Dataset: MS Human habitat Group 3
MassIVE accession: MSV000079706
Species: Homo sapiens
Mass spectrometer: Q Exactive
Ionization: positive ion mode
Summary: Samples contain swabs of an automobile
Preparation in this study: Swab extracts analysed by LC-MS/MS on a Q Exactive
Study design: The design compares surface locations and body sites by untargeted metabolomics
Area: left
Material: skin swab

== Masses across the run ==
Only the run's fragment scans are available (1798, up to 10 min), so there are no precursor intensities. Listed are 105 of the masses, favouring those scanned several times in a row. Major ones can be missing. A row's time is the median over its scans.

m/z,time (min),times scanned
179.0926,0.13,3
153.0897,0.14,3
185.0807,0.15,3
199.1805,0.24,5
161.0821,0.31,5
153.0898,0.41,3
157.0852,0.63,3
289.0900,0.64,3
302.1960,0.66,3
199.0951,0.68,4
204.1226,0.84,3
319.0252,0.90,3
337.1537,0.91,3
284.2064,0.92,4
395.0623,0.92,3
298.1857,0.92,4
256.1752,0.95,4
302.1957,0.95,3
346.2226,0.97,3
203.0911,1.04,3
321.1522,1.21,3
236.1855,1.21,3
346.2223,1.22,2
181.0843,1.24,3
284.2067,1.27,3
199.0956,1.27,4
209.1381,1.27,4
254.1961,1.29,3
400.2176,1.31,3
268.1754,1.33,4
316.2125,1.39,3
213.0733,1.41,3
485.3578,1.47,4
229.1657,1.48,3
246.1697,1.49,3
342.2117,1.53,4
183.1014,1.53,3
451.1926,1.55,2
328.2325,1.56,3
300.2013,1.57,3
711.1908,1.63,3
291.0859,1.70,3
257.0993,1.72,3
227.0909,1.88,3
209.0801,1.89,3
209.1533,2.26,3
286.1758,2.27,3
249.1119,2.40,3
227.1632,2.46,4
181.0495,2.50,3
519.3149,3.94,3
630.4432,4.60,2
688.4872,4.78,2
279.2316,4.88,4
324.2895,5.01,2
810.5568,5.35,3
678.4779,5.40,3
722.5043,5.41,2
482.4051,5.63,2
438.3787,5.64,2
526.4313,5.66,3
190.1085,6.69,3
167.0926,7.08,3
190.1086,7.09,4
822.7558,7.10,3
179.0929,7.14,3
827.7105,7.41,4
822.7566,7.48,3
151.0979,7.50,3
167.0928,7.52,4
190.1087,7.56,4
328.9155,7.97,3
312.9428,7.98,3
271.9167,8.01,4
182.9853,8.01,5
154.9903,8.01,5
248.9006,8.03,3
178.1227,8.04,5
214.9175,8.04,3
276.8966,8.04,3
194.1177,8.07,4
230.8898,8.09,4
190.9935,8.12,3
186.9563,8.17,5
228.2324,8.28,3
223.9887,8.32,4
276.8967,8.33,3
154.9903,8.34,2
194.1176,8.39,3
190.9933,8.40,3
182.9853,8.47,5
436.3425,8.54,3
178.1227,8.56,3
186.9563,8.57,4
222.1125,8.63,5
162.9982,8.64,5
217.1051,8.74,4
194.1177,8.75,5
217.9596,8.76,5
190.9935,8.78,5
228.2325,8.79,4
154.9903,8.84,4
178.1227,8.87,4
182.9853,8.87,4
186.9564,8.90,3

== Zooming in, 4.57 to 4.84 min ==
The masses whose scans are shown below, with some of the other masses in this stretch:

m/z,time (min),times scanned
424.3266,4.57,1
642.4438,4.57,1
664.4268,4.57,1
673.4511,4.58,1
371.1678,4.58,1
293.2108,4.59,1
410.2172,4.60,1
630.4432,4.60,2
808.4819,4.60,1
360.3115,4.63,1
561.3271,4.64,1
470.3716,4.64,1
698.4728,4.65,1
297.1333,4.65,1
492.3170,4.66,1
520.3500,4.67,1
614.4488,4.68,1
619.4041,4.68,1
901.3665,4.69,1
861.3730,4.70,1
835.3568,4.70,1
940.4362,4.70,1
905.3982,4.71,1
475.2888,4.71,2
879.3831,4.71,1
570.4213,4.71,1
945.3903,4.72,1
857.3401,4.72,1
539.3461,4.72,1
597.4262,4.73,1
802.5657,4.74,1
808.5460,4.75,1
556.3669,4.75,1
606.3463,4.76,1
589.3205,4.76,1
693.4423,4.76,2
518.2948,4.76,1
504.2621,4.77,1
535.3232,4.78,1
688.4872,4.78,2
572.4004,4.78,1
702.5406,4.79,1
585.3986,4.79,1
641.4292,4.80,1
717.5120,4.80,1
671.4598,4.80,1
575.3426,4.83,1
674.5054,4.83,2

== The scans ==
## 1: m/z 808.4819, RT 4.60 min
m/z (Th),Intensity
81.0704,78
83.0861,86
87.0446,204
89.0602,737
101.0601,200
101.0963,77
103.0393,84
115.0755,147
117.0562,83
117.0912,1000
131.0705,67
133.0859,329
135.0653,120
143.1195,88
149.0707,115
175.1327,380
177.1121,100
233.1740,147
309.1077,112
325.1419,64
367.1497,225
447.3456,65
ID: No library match. No formula scored well. Fragments with one fitting formula: 131.0705 C6H11O3+, 117.0912 C6H13O2+, 115.0755 C6H11O2+, 103.0393 C4H7O3+, 101.0963 C6H13O+, 101.0601 C5H9O2+, 89.0602 C4H9O2+, 87.0446 C4H7O2+, 83.0861 C6H11+, 81.0704 C6H9+. Often a marker: 89.0602 (polyethylene glycol unit); isomers are possible.

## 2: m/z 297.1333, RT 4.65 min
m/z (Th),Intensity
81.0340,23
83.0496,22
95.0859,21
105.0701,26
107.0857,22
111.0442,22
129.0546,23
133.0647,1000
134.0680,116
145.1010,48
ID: Ion C15H21O6+, likely [M+H]+ of C15H20O6; structure open.
Assigned peaks: 145.1010 C11H13+; 133.0647 C9H9O+

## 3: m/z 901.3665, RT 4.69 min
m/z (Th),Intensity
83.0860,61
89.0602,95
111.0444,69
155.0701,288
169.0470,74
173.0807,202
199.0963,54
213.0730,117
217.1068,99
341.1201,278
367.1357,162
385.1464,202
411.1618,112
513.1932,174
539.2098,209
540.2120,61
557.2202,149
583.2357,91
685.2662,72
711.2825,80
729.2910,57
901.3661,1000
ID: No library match. No formula scored well. Fragments with one fitting formula: 111.0444 C6H7O2+, 89.0602 C4H9O2+, 83.0860 C6H11+. Often a marker: 89.0602 (polyethylene glycol unit); isomers are possible.

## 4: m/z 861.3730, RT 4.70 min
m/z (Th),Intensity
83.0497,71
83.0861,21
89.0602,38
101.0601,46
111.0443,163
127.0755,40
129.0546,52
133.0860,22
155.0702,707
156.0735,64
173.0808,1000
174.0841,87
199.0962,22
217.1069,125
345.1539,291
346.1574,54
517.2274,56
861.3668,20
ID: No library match. No formula scored well. Fragments with one fitting formula: 129.0546 C6H9O3+, 111.0443 C6H7O2+, 83.0497 C5H7O+.

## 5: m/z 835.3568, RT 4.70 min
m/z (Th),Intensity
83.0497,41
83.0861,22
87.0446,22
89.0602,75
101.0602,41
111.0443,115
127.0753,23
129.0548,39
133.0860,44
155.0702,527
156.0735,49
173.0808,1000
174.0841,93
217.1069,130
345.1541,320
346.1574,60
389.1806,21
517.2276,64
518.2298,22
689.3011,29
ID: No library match. No formula scored well. Fragments with one fitting formula: 111.0443 C6H7O2+, 89.0602 C4H9O2+.

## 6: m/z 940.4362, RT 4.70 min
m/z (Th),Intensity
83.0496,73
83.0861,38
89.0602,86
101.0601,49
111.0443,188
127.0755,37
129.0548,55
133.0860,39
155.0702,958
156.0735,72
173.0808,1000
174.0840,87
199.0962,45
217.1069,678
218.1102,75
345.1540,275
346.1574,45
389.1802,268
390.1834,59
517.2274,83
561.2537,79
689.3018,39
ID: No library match. No formula scored well. Fragments with one fitting formula: 129.0548 C6H9O3+, 111.0443 C6H7O2+, 89.0602 C4H9O2+, 83.0496 C5H7O+.

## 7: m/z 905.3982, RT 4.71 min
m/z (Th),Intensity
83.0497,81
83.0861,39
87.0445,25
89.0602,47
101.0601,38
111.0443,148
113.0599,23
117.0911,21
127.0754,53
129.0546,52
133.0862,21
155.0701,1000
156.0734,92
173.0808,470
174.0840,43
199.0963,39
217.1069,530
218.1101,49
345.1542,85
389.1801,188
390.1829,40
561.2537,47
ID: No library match. No formula scored well. Fragments with one fitting formula: 129.0546 C6H9O3+, 127.0754 C7H11O2+, 111.0443 C6H7O2+, 83.0497 C5H7O+.

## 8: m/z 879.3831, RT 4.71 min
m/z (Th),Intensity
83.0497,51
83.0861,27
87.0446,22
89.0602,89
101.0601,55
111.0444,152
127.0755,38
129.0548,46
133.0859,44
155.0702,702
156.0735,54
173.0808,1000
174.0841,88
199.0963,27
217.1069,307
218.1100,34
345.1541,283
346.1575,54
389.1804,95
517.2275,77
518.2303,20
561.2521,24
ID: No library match. No formula scored well. Fragments with one fitting formula: 111.0444 C6H7O2+, 101.0601 C5H9O2+, 89.0602 C4H9O2+, 83.0497 C5H7O+.

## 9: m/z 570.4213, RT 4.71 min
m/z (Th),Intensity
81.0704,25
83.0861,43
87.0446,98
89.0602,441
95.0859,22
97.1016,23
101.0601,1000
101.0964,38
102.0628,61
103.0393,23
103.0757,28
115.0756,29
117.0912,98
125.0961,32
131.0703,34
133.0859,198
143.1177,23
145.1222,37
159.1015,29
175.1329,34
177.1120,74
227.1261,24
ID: Ion formula probably C28H60NO10+. The call may need more than this one scan.
Structure candidates for C28H56O10 [M+NH4]+, most likely first: 43% CCCCCCCCCCCC(=O)OCCOCCOCCOCCOCCOCCOCCOCCO; 57% other
Assigned peaks: 117.0912 C6H13O2+; 101.0601 C5H9O2+; 89.0602 C4H9O2+; 87.0446 C4H7O2+; 83.0861 C6H11+

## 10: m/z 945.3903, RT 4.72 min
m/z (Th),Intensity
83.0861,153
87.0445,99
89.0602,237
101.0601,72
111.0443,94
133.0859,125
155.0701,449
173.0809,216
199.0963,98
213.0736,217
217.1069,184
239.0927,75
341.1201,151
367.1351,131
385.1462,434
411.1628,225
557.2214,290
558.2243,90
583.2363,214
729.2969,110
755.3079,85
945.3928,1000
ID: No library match. No formula scored well. Fragments with one fitting formula: 111.0443 C6H7O2+, 101.0601 C5H9O2+, 89.0602 C4H9O2+, 87.0445 C4H7O2+, 83.0861 C6H11+. Often a marker: 89.0602 (polyethylene glycol unit); isomers are possible.

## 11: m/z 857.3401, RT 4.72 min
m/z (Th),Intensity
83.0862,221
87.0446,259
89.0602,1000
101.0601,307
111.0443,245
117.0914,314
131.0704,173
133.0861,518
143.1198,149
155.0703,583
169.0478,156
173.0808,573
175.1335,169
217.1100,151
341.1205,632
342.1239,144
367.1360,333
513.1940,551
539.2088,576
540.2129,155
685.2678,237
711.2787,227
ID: Ion formula probably C38H58NaO20+. The call may need more than this one scan.
Structure candidates for C38H58O20 [M+Na]+, most likely first: 12% CC(=O)OC(C)CC(=O)OC(C)CC(=O)OC(C)CC(=O)OC(C)CC(=O)OC(C)CC(=O)OC(C)CC(=O)OC(C)CC(=O)OC(C)CC(=O)OC(C)CC(=O)O (in silico); 88% other
Assigned peaks: 685.2678 C30H46NaO16+; 513.1940 C22H34NaO12+; 367.1360 C16H24NaO8+; 341.1205 C14H22NaO8+; 175.1335 C9H19O3+; 173.0808 C8H13O4+; 169.0478 C6H10NaO4+; 155.0703 C8H11O3+; 131.0704 C6H11O3+; 117.0914 C6H13O2+; 111.0443 C6H7O2+; 101.0601 C5H9O2+; 89.0602 C4H9O2+; 87.0446 C4H7O2+; 83.0862 C6H11+

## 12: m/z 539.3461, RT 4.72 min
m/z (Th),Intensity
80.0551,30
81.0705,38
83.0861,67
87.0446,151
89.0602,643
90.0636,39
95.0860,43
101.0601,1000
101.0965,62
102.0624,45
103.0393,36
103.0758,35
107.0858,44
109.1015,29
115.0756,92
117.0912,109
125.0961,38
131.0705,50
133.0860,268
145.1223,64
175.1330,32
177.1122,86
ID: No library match. No formula scored well. Fragments with one fitting formula: 145.1223 C8H17O2+, 131.0705 C6H11O3+, 117.0912 C6H13O2+, 115.0756 C6H11O2+, 101.0965 C6H13O+, 101.0601 C5H9O2+, 89.0602 C4H9O2+, 87.0446 C4H7O2+, 83.0861 C6H11+. Often a marker: 89.0602 (polyethylene glycol unit); isomers are possible.

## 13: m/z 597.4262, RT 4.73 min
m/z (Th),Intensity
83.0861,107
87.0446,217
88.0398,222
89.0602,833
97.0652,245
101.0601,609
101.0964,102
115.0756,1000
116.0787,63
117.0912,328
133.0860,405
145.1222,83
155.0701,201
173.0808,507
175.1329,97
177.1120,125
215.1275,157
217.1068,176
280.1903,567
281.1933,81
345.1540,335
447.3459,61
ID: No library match. No formula scored well. Fragments with one fitting formula: 117.0912 C6H13O2+, 115.0756 C6H11O2+, 101.0964 C6H13O+, 101.0601 C5H9O2+, 97.0652 C6H9O+, 89.0602 C4H9O2+, 88.0398 C3H6NO2+, 87.0446 C4H7O2+, 83.0861 C6H11+. Often a marker: 89.0602 (polyethylene glycol unit); isomers are possible.

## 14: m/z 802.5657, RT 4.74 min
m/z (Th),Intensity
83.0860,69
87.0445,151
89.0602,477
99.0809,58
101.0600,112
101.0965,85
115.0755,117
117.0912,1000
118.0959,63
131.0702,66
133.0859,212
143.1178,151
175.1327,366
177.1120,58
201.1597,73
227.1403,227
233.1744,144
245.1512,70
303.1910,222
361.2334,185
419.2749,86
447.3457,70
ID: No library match. No formula scored well. Fragments with one fitting formula: 131.0702 C6H11O3+, 117.0912 C6H13O2+, 115.0755 C6H11O2+, 101.0965 C6H13O+, 101.0600 C5H9O2+, 99.0809 C6H11O+, 89.0602 C4H9O2+, 87.0445 C4H7O2+, 83.0860 C6H11+. Often a marker: 89.0602 (polyethylene glycol unit); isomers are possible.

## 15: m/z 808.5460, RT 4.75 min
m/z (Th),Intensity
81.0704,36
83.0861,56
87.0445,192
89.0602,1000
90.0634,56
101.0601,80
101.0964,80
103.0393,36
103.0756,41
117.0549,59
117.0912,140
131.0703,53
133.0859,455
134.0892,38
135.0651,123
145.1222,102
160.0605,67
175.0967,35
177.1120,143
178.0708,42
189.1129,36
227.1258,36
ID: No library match. No formula scored well. Fragments with one fitting formula: 145.1222 C8H17O2+, 131.0703 C6H11O3+, 117.0912 C6H13O2+, 117.0549 C5H9O3+, 101.0964 C6H13O+, 101.0601 C5H9O2+, 89.0602 C4H9O2+, 87.0445 C4H7O2+, 83.0861 C6H11+. Often a marker: 89.0602 (polyethylene glycol unit); isomers are possible.

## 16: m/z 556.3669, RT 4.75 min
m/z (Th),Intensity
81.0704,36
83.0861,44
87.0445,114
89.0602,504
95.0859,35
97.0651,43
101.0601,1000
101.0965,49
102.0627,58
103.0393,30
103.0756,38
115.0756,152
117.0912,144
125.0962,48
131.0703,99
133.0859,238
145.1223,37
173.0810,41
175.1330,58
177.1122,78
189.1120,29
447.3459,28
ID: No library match. Candidate ion formulas, none certain: C30H54NO6S+ 0.62. Top candidate: [M+H]+ of C30H53NO6S. Under C30H54NO6S+: assigned ions: 175.1330 C9H19O3+, 173.0810 C8H13O4+, 131.0703 C6H11O3+, 125.0962 C8H13O+, 117.0912 C6H13O2+, 115.0756 C6H11O2+, 101.0965 C6H13O+, 101.0601 C5H9O2+, 97.0651 C6H9O+, 87.0445 C4H7O2+, 83.0861 C6H11+.

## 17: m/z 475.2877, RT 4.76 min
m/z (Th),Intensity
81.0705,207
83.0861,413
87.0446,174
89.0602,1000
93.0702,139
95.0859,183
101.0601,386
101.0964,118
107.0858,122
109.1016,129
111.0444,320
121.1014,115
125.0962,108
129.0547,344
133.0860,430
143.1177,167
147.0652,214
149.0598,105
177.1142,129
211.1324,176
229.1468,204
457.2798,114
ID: Ion C24H43O9+, likely [M+H]+ of C24H42O9; structure open. This scan alone may not settle the call.
Assigned peaks: 457.2798 C24H41O8+ loss of H2O; 211.1324 C12H19O3+; 149.0598 C9H9O2+; 147.0652 C6H11O4+; 129.0547 C6H9O3+; 125.0962 C8H13O+; 121.1014 C9H13+; 111.0444 C6H7O2+; 109.1016 C8H13+; 107.0858 C8H11+; 101.0964 C6H13O+; 101.0601 C5H9O2+; 95.0859 C7H11+; 93.0702 C7H9+; 89.0602 C4H9O2+; 87.0446 C4H7O2+; 83.0861 C6H11+; 81.0705 C6H9+

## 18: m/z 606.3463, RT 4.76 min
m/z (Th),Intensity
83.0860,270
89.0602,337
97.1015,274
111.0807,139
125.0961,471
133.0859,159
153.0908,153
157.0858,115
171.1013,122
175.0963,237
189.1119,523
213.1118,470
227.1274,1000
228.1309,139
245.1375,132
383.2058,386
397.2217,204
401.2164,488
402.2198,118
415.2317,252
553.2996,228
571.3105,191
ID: Ion formula probably C29H52NO12+.
Assigned peaks: 397.2217 C21H33O7+; 227.1274 C12H19O4+; 213.1118 C11H17O4+; 189.1119 C9H17O4+; 175.0963 C8H15O4+; 171.1013 C9H15O3+; 157.0858 C8H13O3+; 153.0908 C9H13O2+; 125.0961 C8H13O+; 111.0807 C7H11O+; 97.1015 C7H13+; 89.0602 C4H9O2+; 83.0860 C6H11+

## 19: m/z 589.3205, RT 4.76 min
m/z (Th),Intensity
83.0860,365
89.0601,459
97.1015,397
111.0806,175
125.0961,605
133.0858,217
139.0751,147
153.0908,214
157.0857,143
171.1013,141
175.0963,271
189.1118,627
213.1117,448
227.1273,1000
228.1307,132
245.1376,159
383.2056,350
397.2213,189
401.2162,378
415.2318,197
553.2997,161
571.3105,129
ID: Ion formula probably C29H49O12+.
Assigned peaks: 571.3105 C29H47O11+ loss of H2O; 227.1273 C12H19O4+; 213.1117 C11H17O4+; 189.1118 C9H17O4+; 175.0963 C8H15O4+; 171.1013 C9H15O3+; 157.0857 C8H13O3+; 153.0908 C9H13O2+; 139.0751 C8H11O2+; 125.0961 C8H13O+; 111.0806 C7H11O+; 97.1015 C7H13+; 89.0601 C4H9O2+; 83.0860 C6H11+

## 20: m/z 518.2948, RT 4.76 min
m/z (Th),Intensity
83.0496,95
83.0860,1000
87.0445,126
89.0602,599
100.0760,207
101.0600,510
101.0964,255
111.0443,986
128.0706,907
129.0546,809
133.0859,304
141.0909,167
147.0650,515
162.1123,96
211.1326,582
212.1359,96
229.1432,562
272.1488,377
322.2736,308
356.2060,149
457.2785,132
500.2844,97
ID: Ion formula probably C25H44NO10+. The call may need more than this one scan.
Assigned peaks: 322.2736 C20H36NO2+; 229.1432 C12H21O4+; 211.1326 C12H19O3+; 162.1123 C7H16NO3+; 147.0650 C6H11O4+; 141.0909 C8H13O2+; 129.0546 C6H9O3+; 111.0443 C6H7O2+; 101.0964 C6H13O+; 101.0600 C5H9O2+; 89.0602 C4H9O2+; 87.0445 C4H7O2+; 83.0860 C6H11+; 83.0496 C5H7O+

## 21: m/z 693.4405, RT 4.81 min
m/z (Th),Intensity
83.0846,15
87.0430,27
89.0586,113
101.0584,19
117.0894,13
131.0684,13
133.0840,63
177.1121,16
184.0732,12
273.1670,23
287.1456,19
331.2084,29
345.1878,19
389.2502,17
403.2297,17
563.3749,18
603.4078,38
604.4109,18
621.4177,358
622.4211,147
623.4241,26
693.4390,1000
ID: Ion C33H66NaO13+, likely [M+Na]+ of C33H66O13; structure open. This ion alone may not settle the call.
Assigned peaks: 693.4390 precursor; 621.4177 C30H62NaO11+ loss of C3H4O2; 603.4078 C30H60NaO10+ loss of C3H6O3; 403.2297 C18H36NaO8+; 273.1670 C12H26NaO5+

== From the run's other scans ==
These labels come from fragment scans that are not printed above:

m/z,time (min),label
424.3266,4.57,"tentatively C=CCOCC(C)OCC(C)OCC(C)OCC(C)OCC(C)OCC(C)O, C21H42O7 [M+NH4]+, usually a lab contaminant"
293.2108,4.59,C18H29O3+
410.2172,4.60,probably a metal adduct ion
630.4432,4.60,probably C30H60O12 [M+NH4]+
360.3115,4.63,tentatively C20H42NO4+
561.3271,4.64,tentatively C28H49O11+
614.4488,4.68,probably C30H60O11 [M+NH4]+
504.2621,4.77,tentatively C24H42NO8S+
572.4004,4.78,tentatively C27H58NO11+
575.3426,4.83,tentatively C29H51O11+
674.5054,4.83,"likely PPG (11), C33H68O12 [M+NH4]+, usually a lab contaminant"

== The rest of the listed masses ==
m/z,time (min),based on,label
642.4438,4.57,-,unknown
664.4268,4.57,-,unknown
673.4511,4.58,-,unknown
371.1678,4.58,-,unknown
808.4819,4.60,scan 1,unknown
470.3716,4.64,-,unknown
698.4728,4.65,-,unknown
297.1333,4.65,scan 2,probably C15H20O6 [M+H]+
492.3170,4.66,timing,probably [M+NH4]+ of the molecule that gives 475.2888 (C24H42O9)
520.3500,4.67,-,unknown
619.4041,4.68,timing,probably [M+Na]+ of the molecule that gives 614.4488 (C30H60O11)
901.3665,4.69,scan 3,unknown
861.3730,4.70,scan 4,unknown
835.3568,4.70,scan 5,unknown
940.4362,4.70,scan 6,unknown
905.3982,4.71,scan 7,unknown
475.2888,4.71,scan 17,probably C24H42O9 [M+H]+
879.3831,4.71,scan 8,unknown
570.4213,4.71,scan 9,tentatively C28H60NO10+
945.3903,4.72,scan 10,unknown
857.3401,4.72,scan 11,tentatively C38H58NaO20+
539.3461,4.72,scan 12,unknown
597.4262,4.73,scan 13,unknown
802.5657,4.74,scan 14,unknown
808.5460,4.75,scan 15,unknown
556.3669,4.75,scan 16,unknown
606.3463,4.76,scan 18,tentatively C29H52NO12+
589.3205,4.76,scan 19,tentatively C29H49O12+
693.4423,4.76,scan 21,probably C33H66O13 [M+Na]+
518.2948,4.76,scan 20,tentatively C25H44NO10+
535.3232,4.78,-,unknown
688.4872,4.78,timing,probably [M+NH4]+ of the molecule that gives 693.4423 (C33H66O13)
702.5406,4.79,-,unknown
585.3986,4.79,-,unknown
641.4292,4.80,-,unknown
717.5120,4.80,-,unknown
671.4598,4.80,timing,probably [M+H]+ of the molecule that gives 693.4423 (C33H66O13)

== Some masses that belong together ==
- At 4.68 min, 2 masses probably come from one molecule, C30H60O11: 614.4488 [M+NH4]+ and 619.4041 [M+Na]+.
- At 4.71 min, 2 masses probably come from one molecule, C24H42O9: 475.2888 [M+H]+ and 492.3170 [M+NH4]+.
- At 4.76 min, 3 masses probably come from one molecule, C33H66O13: 693.4423 [M+Na]+, 671.4598 [M+H]+ and 688.4872 [M+NH4]+.